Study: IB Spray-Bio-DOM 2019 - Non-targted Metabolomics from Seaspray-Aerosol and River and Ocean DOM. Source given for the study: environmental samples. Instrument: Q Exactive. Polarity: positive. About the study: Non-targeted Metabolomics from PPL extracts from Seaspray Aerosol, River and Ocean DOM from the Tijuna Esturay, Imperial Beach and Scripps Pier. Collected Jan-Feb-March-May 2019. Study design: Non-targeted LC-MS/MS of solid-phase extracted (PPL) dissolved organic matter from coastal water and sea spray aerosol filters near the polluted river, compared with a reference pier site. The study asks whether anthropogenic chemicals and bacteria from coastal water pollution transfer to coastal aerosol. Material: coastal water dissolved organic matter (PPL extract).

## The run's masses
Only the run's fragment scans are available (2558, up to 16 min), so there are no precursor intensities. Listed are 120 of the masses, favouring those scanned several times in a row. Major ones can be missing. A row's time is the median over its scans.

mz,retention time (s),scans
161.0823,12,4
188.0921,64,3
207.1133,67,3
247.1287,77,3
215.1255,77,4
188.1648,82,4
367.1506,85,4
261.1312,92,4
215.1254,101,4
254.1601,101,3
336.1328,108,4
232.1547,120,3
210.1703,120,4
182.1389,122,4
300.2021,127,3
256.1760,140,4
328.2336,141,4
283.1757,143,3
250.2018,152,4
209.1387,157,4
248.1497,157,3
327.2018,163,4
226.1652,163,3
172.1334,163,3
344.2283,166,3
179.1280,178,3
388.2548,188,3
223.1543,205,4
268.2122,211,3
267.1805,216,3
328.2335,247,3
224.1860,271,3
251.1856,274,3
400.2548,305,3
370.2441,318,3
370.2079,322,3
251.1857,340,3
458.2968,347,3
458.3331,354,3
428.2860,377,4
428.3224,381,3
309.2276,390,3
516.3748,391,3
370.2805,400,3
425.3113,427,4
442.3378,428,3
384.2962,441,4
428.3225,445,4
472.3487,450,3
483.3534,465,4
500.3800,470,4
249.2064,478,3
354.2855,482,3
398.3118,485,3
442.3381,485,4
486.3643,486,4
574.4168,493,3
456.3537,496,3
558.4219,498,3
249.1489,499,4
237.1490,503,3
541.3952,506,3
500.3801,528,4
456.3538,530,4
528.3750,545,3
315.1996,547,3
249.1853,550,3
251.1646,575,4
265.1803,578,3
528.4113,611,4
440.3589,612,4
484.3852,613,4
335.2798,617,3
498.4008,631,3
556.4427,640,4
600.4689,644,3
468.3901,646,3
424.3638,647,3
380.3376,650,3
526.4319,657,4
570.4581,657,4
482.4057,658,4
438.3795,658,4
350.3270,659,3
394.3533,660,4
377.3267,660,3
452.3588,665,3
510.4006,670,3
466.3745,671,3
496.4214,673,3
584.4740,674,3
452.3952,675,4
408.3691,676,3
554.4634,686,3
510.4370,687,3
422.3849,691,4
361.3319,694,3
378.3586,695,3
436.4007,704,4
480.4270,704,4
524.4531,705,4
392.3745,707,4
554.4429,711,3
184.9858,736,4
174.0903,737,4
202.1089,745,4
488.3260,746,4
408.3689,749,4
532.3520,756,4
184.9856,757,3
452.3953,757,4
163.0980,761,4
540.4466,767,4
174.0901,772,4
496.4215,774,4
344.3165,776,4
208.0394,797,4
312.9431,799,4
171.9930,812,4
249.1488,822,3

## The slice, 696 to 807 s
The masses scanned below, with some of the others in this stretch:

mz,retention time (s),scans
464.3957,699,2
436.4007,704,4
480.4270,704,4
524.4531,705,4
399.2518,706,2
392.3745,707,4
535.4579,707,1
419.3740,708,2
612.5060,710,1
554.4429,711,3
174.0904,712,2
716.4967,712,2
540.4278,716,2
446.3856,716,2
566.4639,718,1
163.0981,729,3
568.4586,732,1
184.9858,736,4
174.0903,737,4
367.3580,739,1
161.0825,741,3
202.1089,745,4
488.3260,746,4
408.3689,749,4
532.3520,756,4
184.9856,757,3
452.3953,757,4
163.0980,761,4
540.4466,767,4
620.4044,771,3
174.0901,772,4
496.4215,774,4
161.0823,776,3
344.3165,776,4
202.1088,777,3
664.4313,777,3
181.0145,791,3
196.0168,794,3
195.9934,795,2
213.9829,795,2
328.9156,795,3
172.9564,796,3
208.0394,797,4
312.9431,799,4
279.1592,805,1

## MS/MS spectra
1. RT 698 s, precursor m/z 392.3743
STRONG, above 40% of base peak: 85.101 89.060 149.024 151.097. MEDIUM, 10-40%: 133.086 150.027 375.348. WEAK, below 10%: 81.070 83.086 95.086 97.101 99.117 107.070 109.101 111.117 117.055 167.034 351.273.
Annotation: C22H50NO4+; most likely C22H46O4 as [M+NH4]+. No structure assigned.
Peak assignments:
- 81.070 C6H9+
- 83.086 C6H11+
- 85.101 C6H13+
- 95.086 C7H11+
- 97.101 C7H13+
- 99.117 C7H15+
- 107.070 C4H11O3+
- 109.101 C8H13+
- 111.117 C8H15+
- 117.055 C5H9O3+
- 151.097 C6H15O4+
- 375.348 C22H47O4+
Structure candidates for C22H46O4 [M+NH4]+, most likely first:
- 0.52 2-[2-(2-hexadecoxyethoxy)ethoxy]ethanol, CCCCCCCCCCCCCCCCOCCOCCOCCO
- 0.04 2-[2-[2-(2-hexyldecoxy)ethoxy]ethoxy]ethanol, CCCCCCCCC(CCCCCC)COCCOCCOCCO
- 0.03 CC(C)CCCCCCCCCCCCCOCCOCCOCCO (in silico)
- 0.41 other

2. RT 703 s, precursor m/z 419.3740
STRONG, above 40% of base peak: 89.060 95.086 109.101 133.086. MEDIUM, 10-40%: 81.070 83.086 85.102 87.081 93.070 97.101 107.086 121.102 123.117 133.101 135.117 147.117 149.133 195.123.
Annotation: Tentative composition C24H51O5+. Another ion of the same compound would help confirm this.
Peak assignments:
- 81.070 C6H9+
- 83.086 C6H11+
- 85.102 C6H13+
- 87.081 C5H11O+
- 93.070 C7H9+
- 95.086 C7H11+
- 97.101 C7H13+
- 107.086 C8H11+
- 109.101 C8H13+
- 121.102 C9H13+
- 123.117 C9H15+
- 135.117 C10H15+
- 147.117 C11H15+
- 149.133 C11H17+
- 195.123 C8H19O5+

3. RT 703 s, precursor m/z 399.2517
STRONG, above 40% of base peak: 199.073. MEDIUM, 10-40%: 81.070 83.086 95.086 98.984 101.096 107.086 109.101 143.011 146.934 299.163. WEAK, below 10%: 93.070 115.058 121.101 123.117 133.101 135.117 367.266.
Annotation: Likely Tri(butoxyethyl)phosphate, CCCCOCCOP(=O)(OCCOCCCC)OCCOCCCC (C18H39O7P, [M+H]+). Class: Organic phosphoric acids and derivatives.
Peak assignments:
- 81.070 C6H9+
- 83.086 C6H11+
- 93.070 C7H9+
- 95.086 C7H11+
- 98.984 H4O4P+
- 101.096 C6H13O+
- 107.086 C8H11+
- 109.101 C8H13+
- 121.101 C9H13+
- 123.117 C9H15+
- 135.117 C10H15+
- 143.011 C2H8O5P+
- 199.073 C6H16O5P+
- 299.163 C12H28O6P+
Structure candidates for C18H39O7P [M+H]+, most likely first:
- 0.83 Tri(butoxyethyl)phosphate, CCCCOCCOP(=O)(OCCOCCCC)OCCOCCCC
- 0.17 other

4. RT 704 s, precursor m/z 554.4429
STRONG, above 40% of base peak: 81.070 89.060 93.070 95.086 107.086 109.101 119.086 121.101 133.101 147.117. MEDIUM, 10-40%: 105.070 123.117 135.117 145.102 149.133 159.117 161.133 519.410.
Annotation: Tentative composition C29H62NO8+. What was isolated is the M+2 isotope of that ion.

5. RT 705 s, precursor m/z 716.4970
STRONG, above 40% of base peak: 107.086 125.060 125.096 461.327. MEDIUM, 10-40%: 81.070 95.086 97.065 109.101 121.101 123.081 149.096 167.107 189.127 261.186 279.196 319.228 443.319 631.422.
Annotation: Ion formula C38H70NO11+; adduct and structure open.
Peak assignments:
- 81.070 C6H9+
- 95.086 C7H11+
- 97.065 C6H9O+
- 107.086 C8H11+
- 109.101 C8H13+
- 121.101 C9H13+
- 123.081 C8H11O+
- 125.060 C7H9O2+
- 125.096 C8H13O+
- 149.096 C10H13O+
- 167.107 C10H15O2+
- 189.127 C13H17O+
- 261.186 C17H25O2+
- 279.196 C17H27O3+
- 319.228 C20H31O3+
- 631.422 C37H59O8+

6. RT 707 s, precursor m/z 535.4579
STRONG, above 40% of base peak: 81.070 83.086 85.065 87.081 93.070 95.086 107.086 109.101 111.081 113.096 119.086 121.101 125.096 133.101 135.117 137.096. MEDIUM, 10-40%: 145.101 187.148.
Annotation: Tentative formulas, best first: C30H63O7+ 0.73. If right, neutral C30H62O7, [M+H]+. Assuming C30H63O7+: assigned ions: 187.148 C14H19+, 145.101 C11H13+, 137.096 C9H13O+, 135.117 C10H15+, 125.096 C8H13O+, 121.101 C9H13+, 119.086 C9H11+, 113.096 C7H13O+, 111.081 C7H11O+, 109.101 C8H13+, 107.086 C8H11+, 95.086 C7H11+, 93.070 C7H9+, 87.081 C5H11O+, 85.065 C5H9O+, 83.086 C6H11+, 81.070 C6H9+. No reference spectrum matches.

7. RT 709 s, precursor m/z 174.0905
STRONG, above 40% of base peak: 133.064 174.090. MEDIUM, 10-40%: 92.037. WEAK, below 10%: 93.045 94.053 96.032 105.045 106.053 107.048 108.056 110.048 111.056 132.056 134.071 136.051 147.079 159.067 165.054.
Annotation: Low-mass fragments fit 132.056 C7H6N3+. No formula scored well. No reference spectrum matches.

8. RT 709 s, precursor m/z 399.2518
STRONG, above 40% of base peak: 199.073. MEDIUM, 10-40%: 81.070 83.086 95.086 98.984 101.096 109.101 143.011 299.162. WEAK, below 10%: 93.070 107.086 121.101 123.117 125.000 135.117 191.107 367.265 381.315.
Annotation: Likely Tri(butoxyethyl)phosphate, CCCCOCCOP(=O)(OCCOCCCC)OCCOCCCC (C18H39O7P, [M+H]+). Class: Organic phosphoric acids and derivatives.
Peak assignments:
- 81.070 C6H9+
- 83.086 C6H11+
- 93.070 C7H9+
- 95.086 C7H11+
- 98.984 H4O4P+
- 101.096 C6H13O+
- 107.086 C8H11+
- 109.101 C8H13+
- 121.101 C9H13+
- 123.117 C9H15+
- 125.000 C2H6O4P+
- 135.117 C10H15+
- 143.011 C2H8O5P+
- 191.107 C12H15O2+
- 199.073 C6H16O5P+
- 299.162 C12H28O6P+
Structure candidates for C18H39O7P [M+H]+, most likely first:
- 0.86 Tri(butoxyethyl)phosphate, CCCCOCCOP(=O)(OCCOCCCC)OCCOCCCC
- 0.14 other

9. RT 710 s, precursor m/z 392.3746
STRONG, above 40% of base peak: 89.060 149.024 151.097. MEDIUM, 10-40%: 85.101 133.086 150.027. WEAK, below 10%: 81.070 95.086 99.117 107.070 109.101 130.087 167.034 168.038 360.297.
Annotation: Likely 2-[2-(2-hexadecoxyethoxy)ethoxy]ethanol, CCCCCCCCCCCCCCCCOCCOCCOCCO or a close isomer (C22H46O4, [M+NH4]+).
Peak assignments:
- 85.101 C6H13+
- 107.070 C4H11O3+
- 151.097 C6H15O4+

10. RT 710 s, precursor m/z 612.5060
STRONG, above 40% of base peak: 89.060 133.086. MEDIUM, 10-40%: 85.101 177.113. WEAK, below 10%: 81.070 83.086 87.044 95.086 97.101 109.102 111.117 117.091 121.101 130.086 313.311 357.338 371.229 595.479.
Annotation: [M+NH4]+ of C32H66O9; a weak lead is CCCCCCCCCCCCCCCCOCCOCCOCCOCCOCCOCCOCCOCCO or something close to it. Class: Organooxygen compounds.
Peak assignments:
- 83.086 C6H11+
- 85.101 C6H13+
- 87.044 C4H7O2+
- 97.101 C7H13+
- 111.117 C8H15+
- 117.091 C6H13O2+
- 313.311 C20H41O2+
- 371.229 C16H35O9+
- 595.479 C32H67O9+

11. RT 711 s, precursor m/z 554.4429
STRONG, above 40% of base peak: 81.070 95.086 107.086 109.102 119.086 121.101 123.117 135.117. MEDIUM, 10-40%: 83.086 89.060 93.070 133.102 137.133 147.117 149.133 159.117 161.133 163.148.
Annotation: Tentative formulas, best first: C32H60NO6+ 0.88. If right, neutral C32H56O6, [M+NH4]+. Assuming C32H60NO6+: fragment formulas: 163.148 C12H19+, 161.133 C12H17+, 159.117 C12H15+, 149.133 C11H17+, 147.117 C11H15+, 137.133 C10H17+, 135.117 C10H15+, 123.117 C9H15+, 121.101 C9H13+, 119.086 C9H11+, 109.102 C8H13+, 107.086 C8H11+, 95.086 C7H11+, 93.070 C7H9+, 83.086 C6H11+, 81.070 C6H9+. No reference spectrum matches.

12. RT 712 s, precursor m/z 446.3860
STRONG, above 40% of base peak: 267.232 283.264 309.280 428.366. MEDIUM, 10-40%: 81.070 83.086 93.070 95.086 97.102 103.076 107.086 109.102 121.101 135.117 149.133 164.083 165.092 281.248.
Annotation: Tentative composition C25H52NO5+. Another ion of the same compound would help confirm this.
Peak assignments:
- 81.070 C6H9+
- 83.086 C6H11+
- 93.070 C7H9+
- 95.086 C7H11+
- 97.102 C7H13+
- 103.076 C5H11O2+
- 107.086 C8H11+
- 109.102 C8H13+
- 121.101 C9H13+
- 135.117 C10H15+
- 149.133 C11H17+
- 164.083 C10H12O2+•
- 165.092 C10H13O2+
- 283.264 C18H35O2+

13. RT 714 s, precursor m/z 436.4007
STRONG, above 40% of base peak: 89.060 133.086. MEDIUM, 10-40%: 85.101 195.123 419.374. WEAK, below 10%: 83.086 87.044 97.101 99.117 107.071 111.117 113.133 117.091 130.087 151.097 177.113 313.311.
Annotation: Likely 2-[2-[2-(2-hexadecoxyethoxy)ethoxy]ethoxy]ethanol, CCCCCCCCCCCCCCCCOCCOCCOCCOCCO or a close isomer (C24H50O5, [M+NH4]+). Class: Organooxygen compounds.
Peak assignments:
- 85.101 C6H13+
- 97.101 C7H13+
- 107.071 C4H11O3+
- 151.097 C6H15O4+
- 195.123 C8H19O5+
- 419.374 C24H51O5+

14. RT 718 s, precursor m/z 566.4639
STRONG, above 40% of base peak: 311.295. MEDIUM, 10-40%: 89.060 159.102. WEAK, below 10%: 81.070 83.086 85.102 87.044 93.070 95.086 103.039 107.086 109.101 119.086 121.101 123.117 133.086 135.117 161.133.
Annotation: Tentative composition C30H64NO8+. This spectrum alone may not be enough to confirm it.
Peak assignments:
- 81.070 C6H9+
- 83.086 C6H11+
- 85.102 C6H13+
- 87.044 C4H7O2+
- 93.070 C7H9+
- 95.086 C7H11+
- 103.039 C4H7O3+
- 107.086 C8H11+
- 109.101 C8H13+
- 119.086 C9H11+
- 121.101 C9H13+
- 123.117 C9H15+
- 135.117 C10H15+
- 159.102 C8H15O3+
- 161.133 C12H17+
- 311.295 C20H39O2+

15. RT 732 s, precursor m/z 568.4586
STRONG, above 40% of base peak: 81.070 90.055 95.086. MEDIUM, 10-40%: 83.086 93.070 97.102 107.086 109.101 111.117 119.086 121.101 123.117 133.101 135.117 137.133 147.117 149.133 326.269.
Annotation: Tentative composition C33H62NO6+. A better scan would help confirm this.
Peak assignments:
- 81.070 C6H9+
- 83.086 C6H11+
- 90.055 C3H8NO2+
- 93.070 C7H9+
- 95.086 C7H11+
- 97.102 C7H13+
- 107.086 C8H11+
- 109.101 C8H13+
- 111.117 C8H15+
- 119.086 C9H11+
- 121.101 C9H13+
- 123.117 C9H15+
- 135.117 C10H15+
- 137.133 C10H17+
- 147.117 C11H15+
- 149.133 C11H17+
- 326.269 C19H36NO3+

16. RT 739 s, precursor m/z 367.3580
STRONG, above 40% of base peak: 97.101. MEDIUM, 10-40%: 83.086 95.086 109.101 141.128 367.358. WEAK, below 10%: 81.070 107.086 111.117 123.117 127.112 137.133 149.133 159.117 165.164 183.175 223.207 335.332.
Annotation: C24H47O2+; most likely C24H46O2 as [M+H]+. No structure assigned.
Peak assignments:
- 81.070 C6H9+
- 83.086 C6H11+
- 95.086 C7H11+
- 97.101 C7H13+
- 109.101 C8H13+
- 111.117 C8H15+
- 123.117 C9H15+
- 137.133 C10H17+
- 141.128 C9H17O+
- 165.164 C12H21+
- 335.332 C23H43O+
- 367.358 precursor

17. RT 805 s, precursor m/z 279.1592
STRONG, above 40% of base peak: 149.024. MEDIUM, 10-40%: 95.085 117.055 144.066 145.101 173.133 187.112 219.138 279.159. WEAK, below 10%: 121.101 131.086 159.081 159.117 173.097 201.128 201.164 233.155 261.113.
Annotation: C16H23O4+; most likely C16H22O4 as [M+H]+. No structure assigned.
Peak assignments:
- 95.085 C7H11+
- 117.055 C5H9O3+
- 121.101 C9H13+
- 131.086 C10H11+
- 145.101 C11H13+
- 149.024 C8H5O3+
- 159.081 C11H11O+
- 159.117 C12H15+
- 173.097 C12H13O+
- 173.133 C13H17+
- 187.112 C13H15O+
- 201.128 C14H17O+
- 201.164 C15H21+
- 219.138 C14H19O2+
- 233.155 C15H21O2+
- 279.159 precursor
Structure candidates for C16H22O4 [M+H]+, most likely first:
- 0.16 Dibutyl phthalate, CCCCOC(=O)c1ccccc1C(=O)OCCCC
- 0.84 other

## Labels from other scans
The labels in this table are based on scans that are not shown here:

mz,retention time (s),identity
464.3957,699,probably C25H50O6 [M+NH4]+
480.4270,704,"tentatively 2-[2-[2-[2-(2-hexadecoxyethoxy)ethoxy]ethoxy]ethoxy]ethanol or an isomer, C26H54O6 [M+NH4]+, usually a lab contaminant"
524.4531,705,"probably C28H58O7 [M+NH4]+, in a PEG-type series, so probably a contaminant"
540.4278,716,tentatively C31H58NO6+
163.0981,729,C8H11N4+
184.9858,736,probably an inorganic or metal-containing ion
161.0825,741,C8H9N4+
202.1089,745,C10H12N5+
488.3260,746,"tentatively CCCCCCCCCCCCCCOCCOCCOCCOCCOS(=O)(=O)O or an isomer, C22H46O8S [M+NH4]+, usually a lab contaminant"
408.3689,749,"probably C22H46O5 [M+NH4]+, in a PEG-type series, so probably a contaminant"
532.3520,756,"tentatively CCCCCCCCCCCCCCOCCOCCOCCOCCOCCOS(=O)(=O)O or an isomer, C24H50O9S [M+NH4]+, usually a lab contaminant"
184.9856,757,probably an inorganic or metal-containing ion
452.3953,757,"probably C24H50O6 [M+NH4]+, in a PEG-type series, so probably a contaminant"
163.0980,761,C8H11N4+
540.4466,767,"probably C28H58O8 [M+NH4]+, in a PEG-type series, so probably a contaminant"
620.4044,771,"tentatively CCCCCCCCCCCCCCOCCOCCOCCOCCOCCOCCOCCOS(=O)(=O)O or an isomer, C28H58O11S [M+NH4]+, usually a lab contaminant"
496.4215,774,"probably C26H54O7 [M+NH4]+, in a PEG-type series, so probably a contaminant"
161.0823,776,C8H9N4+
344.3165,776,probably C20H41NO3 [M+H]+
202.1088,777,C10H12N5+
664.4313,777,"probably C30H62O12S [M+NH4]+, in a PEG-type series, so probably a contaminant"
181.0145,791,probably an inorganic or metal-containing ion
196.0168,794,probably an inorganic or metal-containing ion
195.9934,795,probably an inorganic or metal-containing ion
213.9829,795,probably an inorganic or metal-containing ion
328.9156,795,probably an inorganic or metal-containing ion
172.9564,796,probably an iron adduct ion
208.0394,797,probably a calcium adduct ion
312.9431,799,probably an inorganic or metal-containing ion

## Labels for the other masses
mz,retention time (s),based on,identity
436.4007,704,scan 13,"likely 2-[2-[2-(2-hexadecoxyethoxy)ethoxy]ethoxy]ethanol or an isomer, C24H50O5 [M+NH4]+, usually a lab contaminant"
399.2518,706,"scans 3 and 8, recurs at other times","likely Tri(butoxyethyl)phosphate, C18H39O7P [M+H]+, usually a lab contaminant (perhaps background, or a peak's tail)"
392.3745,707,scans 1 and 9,"likely 2-[2-(2-hexadecoxyethoxy)ethoxy]ethanol or an isomer, C22H46O4 [M+NH4]+, usually a lab contaminant"
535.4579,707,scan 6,unlabelled
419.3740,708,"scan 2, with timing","probably [M+H]+ of the molecule that gives 436.4007 (C24H50O5), usually a lab contaminant"
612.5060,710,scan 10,"tentatively CCCCCCCCCCCCCCCCOCCOCCOCCOCCOCCOCCOCCOCCO or an isomer, C32H66O9 [M+NH4]+, usually a lab contaminant"
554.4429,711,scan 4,perhaps an isotope peak of C29H62NO8+
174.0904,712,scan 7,unlabelled
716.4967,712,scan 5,C38H70NO11+
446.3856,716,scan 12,tentatively C25H52NO5+
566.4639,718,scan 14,tentatively C30H64NO8+
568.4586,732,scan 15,tentatively C33H62NO6+
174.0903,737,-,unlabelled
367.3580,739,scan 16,probably C24H46O2 [M+H]+
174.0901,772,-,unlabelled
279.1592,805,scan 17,probably C16H22O4 [M+H]+

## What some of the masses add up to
- At 704 s, 2 masses probably come from one molecule, likely 2-[2-[2-(2-hexadecoxyethoxy)ethoxy]ethoxy]ethanol or an isomer (C24H50O5), usually a lab contaminant: 436.4007 [M+NH4]+ and 419.3740 [M+H]+.